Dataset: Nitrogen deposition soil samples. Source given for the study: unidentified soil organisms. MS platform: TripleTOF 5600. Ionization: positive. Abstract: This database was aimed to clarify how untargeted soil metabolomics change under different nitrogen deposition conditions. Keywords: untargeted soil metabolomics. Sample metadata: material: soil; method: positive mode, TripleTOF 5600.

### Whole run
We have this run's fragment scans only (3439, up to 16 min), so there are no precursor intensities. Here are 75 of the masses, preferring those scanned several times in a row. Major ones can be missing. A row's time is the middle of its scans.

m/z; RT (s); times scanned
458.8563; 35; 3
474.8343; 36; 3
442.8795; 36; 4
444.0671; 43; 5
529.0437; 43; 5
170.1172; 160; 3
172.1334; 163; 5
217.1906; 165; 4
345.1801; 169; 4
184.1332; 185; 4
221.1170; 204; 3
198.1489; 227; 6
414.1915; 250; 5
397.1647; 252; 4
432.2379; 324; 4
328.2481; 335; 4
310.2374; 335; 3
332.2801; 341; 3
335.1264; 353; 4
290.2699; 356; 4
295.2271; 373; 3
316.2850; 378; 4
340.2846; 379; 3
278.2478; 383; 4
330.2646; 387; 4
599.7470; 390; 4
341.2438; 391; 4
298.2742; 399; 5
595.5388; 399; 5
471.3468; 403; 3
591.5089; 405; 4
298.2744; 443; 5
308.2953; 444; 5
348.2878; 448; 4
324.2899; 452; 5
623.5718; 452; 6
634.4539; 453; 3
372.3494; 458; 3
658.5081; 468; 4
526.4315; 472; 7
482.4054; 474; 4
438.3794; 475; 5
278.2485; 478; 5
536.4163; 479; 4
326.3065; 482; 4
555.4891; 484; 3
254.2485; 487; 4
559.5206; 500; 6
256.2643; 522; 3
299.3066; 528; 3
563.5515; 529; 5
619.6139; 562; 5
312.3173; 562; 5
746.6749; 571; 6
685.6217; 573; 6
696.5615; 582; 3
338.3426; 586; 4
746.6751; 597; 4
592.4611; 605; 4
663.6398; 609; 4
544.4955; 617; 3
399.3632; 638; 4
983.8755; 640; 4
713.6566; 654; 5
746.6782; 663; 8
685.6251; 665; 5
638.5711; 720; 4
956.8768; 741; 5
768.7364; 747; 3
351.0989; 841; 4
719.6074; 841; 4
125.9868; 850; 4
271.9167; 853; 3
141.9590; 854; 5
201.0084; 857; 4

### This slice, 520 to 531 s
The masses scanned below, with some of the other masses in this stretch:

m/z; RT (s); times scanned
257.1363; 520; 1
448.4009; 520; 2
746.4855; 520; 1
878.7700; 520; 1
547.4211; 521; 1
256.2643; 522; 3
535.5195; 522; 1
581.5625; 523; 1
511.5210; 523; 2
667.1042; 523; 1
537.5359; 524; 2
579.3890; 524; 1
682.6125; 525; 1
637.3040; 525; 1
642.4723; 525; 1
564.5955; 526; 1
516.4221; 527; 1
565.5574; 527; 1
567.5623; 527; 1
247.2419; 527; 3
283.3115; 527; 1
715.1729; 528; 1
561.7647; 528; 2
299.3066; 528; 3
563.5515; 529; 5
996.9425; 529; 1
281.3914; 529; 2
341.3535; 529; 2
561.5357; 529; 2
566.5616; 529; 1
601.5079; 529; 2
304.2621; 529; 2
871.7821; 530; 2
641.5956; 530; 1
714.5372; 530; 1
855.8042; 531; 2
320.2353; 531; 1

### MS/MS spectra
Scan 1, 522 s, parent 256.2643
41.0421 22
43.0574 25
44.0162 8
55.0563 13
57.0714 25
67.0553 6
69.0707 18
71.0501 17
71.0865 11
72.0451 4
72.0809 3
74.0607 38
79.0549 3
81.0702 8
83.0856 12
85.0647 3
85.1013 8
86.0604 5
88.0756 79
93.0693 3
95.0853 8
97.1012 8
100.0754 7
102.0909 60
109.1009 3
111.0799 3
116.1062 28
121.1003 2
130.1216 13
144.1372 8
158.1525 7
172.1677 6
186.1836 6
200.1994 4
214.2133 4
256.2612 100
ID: Ranked ion formulas (unconfirmed): C16H34NO+ 0.70. Top candidate: [M+H]+ of C16H33NO. Under C16H34NO+: peaks explained: 144.1372 C8H18NO+, 130.1216 C7H16NO+, 116.1062 C6H14NO+, 111.0799 C7H11O+, 109.1009 C8H13+, 102.0909 C5H12NO+, 100.0754 C5H10NO+, 97.1012 C7H13+, 95.0853 C7H11+, 88.0756 C4H10NO+, 86.0604 C4H8NO+, 85.1013 C6H13+, 85.0647 C5H9O+, 83.0856 C6H11+, 81.0702 C6H9+, 79.0549 C6H7+, 74.0607 C3H8NO+, 72.0451 C3H6NO+, 71.0865 C5H11+, 71.0501 C4H7O+, 69.0707 C5H9+, 67.0553 C5H7+, 57.0714 C4H9+.

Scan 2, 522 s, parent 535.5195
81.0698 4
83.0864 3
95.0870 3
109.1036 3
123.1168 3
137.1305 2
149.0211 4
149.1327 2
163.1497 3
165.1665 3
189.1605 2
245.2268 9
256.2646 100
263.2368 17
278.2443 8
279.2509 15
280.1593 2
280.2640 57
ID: Ranked ion formulas (unconfirmed): C34H67N2O2+ 0.67. Under C34H67N2O2+: assigned ions: 280.2640 C18H34NO+, 263.2368 C18H31O+, 256.2646 C16H34NO+, 245.2268 C18H29+, 81.0698 C6H9+.

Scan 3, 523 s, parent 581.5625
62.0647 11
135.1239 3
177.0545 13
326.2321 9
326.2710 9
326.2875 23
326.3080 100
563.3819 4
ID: Tentative composition C36H73N2O3+. This ion alone may not settle the call. Confidence 0.90.
Peak assignments:
326.3080: C20H40NO2+
326.2710: C19H36NO3+

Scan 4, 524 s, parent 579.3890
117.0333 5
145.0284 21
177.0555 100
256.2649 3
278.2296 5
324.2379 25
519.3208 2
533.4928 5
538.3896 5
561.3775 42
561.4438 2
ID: Likely formula C33H54O8 ([M+H]+, ion C33H55O8+). Confidence 0.95.
Candidates for C33H54O8 [M+H]+, with the chance of each:
0.20 COc1cc(C=CC(=O)OCCCCCCCCCCCCCCCCCCCC(=O)OCC(O)CO)ccc1O (in silico)
0.80 not listed
Peak assignments:
561.3775: C33H53O7+ (loss of H2O)
177.0555: C10H9O3+
145.0284: C9H5O2+
117.0333: C8H5O+

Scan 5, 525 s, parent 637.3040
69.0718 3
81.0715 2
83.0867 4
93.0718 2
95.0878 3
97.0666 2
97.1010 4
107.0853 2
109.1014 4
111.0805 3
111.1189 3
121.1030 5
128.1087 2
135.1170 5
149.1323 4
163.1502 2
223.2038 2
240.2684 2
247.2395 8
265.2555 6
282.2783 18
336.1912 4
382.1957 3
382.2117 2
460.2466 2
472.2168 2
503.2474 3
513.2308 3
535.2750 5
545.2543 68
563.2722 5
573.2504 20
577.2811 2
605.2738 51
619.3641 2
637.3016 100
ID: Tentative composition C37H41N4O6+. Confidence 0.60. Likely class: Tetrapyrroles and derivatives.
Candidates for C37H40N4O6 [M+H]+, with the chance of each:
0.20 C=Cc1c(C)c2cc3nc(c(CC(=O)OC)c4nc(cc5[nH]c(cc1[nH]2)c(C)c5CC)C(C)=C4C(=O)OC)C(=CCC(=O)OC)C3C
0.15 C=Cc1c(C)c2cc3[nH]c(cc4nc(c(CC(=O)OC)c5nc(cc1[nH]2)C(C)=C5C(=O)OC)C(CCC(=O)OC)C4C)c(C)c3C=C
0.10 C=Cc1c2[nH]c(c1C)C=C1NC(=C3c4[nH]c(c(C)c4C(=O)C3C(=O)OC)C=c3[nH]c(c(C=O)c3CC)=C2)C(CCC(=O)OCC)C1C
0.55 not listed
Peak assignments:
637.3016: C37H41N4O6+ precursor
605.2738: C36H37N4O5+ (loss of CH4O)
573.2504: C35H33N4O4+
563.2722: C34H35N4O4+ (loss of C3H6O2)
545.2543: C34H33N4O3+ (loss of C3H8O3)
535.2750: C33H35N4O3+
513.2308: C32H33O6+
336.1912: C17H26N3O4+
149.1323: C11H17+
135.1170: C10H15+
121.1030: C9H13+
109.1014: C8H13+
97.1010: C7H13+
83.0867: C6H11+

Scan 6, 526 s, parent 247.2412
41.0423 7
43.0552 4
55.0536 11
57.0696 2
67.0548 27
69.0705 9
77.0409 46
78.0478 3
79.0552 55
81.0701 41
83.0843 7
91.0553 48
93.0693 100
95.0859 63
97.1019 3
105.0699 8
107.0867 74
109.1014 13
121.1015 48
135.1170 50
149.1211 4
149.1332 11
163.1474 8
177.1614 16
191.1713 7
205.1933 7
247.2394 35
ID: Composition C18H31+; not identified further. Confidence 1.00.
Peak assignments:
163.1474: C12H19+ (loss of C6H12)
149.1332: C11H17+ (loss of C7H14)
135.1170: C10H15+
121.1015: C9H13+
109.1014: C8H13+
107.0867: C8H11+
105.0699: C8H9+
95.0859: C7H11+
93.0693: C7H9+
91.0553: C7H7+
83.0843: C6H11+
81.0701: C6H9+
79.0552: C6H7+
69.0705: C5H9+
67.0548: C5H7+
55.0536: C4H7+
43.0552: C3H7+

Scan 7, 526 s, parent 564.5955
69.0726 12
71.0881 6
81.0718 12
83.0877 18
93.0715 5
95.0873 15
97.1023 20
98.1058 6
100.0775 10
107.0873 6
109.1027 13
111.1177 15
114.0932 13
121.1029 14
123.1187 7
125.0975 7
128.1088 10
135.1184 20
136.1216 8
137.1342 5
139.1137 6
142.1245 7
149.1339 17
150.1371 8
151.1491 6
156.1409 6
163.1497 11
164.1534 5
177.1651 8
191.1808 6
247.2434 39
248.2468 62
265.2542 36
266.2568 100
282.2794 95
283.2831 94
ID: Low-mass fragments fit 163.1497 C12H19+, 151.1491 C11H19+, 149.1339 C11H17+, 142.1245 C8H16NO+, 139.1137 C9H15O+, 137.1342 C10H17+, 135.1184 C10H15+, 128.1088 C7H14NO+, 125.0975 C8H13O+, 121.1029 C9H13+, 111.1177 C8H15+, 109.1027 C8H13+, 107.0873 C8H11+, 100.0775 C5H10NO+, 97.1023 C7H13+, 95.0873 C7H11+, 93.0715 C7H9+.

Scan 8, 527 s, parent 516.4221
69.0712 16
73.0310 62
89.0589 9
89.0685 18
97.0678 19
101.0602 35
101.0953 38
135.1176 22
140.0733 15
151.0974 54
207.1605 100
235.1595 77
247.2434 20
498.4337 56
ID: Low-mass fragments fit 135.1176 C10H15+, 89.0589 C4H9O2+, 69.0712 C5H9+.

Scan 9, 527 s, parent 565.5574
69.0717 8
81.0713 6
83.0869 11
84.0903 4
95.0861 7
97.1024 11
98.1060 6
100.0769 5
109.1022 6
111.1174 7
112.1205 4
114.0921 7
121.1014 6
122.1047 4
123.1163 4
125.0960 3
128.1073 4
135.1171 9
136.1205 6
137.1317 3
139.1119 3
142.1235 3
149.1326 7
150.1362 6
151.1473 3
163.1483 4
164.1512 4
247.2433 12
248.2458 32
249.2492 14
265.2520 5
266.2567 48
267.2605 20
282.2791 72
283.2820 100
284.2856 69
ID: Tentative composition C36H71N2O2+. What was isolated is the M+2 isotope of that ion.

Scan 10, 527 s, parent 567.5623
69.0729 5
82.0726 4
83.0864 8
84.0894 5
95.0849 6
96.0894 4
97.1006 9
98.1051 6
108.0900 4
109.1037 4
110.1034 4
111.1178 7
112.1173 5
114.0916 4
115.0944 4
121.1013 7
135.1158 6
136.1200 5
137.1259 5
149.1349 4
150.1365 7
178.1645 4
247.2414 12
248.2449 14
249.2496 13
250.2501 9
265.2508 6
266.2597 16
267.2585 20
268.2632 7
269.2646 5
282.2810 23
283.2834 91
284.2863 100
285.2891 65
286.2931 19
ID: The ion at 284.2863 would be the monomer if this is a proton-bound dimer. Low-mass fragments fit 111.1178 C8H15+, 97.1006 C7H13+, 83.0864 C6H11+.

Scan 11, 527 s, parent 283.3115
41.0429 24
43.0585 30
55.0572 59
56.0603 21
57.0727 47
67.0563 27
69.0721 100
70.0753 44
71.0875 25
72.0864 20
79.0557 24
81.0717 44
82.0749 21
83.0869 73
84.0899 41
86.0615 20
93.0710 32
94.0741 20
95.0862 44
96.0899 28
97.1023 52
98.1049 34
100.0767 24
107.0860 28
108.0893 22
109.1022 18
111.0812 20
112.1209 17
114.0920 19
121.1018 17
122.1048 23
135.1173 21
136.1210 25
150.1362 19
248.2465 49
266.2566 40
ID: Low-mass fragments fit 97.1023 C7H13+, 83.0869 C6H11+, 79.0557 C6H7+.

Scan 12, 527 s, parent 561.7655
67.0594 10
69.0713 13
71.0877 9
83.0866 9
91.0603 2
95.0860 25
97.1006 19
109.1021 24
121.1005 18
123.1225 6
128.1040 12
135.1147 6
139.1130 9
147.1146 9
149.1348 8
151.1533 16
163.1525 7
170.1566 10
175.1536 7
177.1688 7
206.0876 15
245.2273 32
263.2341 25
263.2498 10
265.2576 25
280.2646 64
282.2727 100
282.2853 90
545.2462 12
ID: Low-mass fragments fit 109.1021 C8H13+, 97.1006 C7H13+, 95.0860 C7H11+, 83.0866 C6H11+, 69.0713 C5H9+.

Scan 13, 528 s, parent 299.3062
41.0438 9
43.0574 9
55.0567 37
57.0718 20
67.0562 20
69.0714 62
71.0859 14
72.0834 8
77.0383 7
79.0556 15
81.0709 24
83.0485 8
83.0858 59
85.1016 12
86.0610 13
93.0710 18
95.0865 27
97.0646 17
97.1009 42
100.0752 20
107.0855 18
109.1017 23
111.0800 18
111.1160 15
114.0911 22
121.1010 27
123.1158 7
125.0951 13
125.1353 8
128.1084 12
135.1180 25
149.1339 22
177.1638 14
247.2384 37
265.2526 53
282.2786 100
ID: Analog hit: FA 18:1 amide | [M+H]+ | delta +17.0265 | +H3N. (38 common, 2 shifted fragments) Ion formula C18H39N2O+. Most simply ammonia added, most simply the ammonium adduct of the same compound, position undetermined.
Peak assignments:
282.2786: C18H36NO+ (loss of NH3)
149.1339: C11H17+
135.1180: C10H15+
128.1084: C7H14NO+
125.0951: C8H13O+
123.1158: C9H15+
121.1010: C9H13+
114.0911: C6H12NO+
111.1160: C8H15+
111.0800: C7H11O+
109.1017: C8H13+
107.0855: C8H11+
100.0752: C5H10NO+
97.1009: C7H13+
97.0646: C6H9O+
95.0865: C7H11+
93.0710: C7H9+
86.0610: C4H8NO+
85.1016: C6H13+
83.0858: C6H11+
81.0709: C6H9+
79.0556: C6H7+
71.0859: C5H11+
69.0714: C5H9+

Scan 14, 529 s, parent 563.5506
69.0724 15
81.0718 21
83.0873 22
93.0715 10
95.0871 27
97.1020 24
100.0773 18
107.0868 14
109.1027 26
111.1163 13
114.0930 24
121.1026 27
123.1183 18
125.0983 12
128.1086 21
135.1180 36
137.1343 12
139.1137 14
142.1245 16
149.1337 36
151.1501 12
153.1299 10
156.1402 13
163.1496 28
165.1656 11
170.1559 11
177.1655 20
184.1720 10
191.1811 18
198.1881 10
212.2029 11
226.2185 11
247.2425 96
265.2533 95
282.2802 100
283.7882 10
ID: Composition C36H71N2O2+; not identified further. Confidence 1.00.
Peak assignments:
282.2802: C18H36NO+
265.2533: C18H33O+
247.2425: C18H31+
226.2185: C14H28NO+
212.2029: C13H26NO+
191.1811: C14H23+
177.1655: C13H21+
170.1559: C10H20NO+
165.1656: C12H21+
163.1496: C12H19+
156.1402: C9H18NO+
149.1337: C11H17+
142.1245: C8H16NO+
137.1343: C10H17+
135.1180: C10H15+
128.1086: C7H14NO+
123.1183: C9H15+
121.1026: C9H13+
114.0930: C6H12NO+
111.1163: C8H15+
109.1027: C8H13+
107.0868: C8H11+
100.0773: C5H10NO+
97.1020: C7H13+
95.0871: C7H11+
93.0715: C7H9+

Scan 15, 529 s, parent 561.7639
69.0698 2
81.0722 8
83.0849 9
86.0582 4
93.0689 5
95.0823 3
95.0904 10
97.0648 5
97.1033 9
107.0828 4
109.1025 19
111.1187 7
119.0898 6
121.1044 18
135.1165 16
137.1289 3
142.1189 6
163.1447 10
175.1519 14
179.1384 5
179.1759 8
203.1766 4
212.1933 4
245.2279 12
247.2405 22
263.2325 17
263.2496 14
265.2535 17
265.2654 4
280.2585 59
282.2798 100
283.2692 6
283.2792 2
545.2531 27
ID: Low-mass fragments fit 109.1025 C8H13+, 83.0849 C6H11+.

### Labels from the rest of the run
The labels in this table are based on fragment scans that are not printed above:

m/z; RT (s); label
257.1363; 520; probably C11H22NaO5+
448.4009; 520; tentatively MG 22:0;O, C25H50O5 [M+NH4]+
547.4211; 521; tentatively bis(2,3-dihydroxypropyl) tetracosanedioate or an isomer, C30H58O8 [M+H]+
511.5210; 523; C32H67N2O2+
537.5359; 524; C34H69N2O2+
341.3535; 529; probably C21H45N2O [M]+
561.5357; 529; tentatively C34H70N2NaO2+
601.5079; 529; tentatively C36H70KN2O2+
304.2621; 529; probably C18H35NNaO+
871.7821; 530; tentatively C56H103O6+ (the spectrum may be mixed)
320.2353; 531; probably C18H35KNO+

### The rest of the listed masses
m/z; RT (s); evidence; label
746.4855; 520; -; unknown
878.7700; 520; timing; probably [2M+NH4]+ of the molecule that gives 448.4009 (tentatively MG 22:0;O)
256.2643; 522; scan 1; unknown
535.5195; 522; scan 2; unknown
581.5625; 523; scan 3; tentatively C36H73N2O3+
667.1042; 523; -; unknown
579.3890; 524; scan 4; probably C33H54O8 [M+H]+
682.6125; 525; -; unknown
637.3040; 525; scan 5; tentatively C37H41N4O6+
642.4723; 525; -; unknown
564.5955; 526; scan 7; unknown
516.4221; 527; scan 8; unknown
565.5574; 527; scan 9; perhaps an isotope peak of C36H71N2O2+
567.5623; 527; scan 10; unknown
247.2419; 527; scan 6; C18H31+
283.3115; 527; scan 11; unknown
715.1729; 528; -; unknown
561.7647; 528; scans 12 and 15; unknown
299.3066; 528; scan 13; C18H39N2O+
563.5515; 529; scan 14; C36H71N2O2+
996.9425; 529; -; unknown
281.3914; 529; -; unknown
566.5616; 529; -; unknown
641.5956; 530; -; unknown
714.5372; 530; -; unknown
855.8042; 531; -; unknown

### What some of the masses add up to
- At 520 s, 2 masses probably come from one molecule, tentatively MG 22:0;O (C25H50O5): 448.4009 [M+NH4]+ and 878.7700 [2M+NH4]+.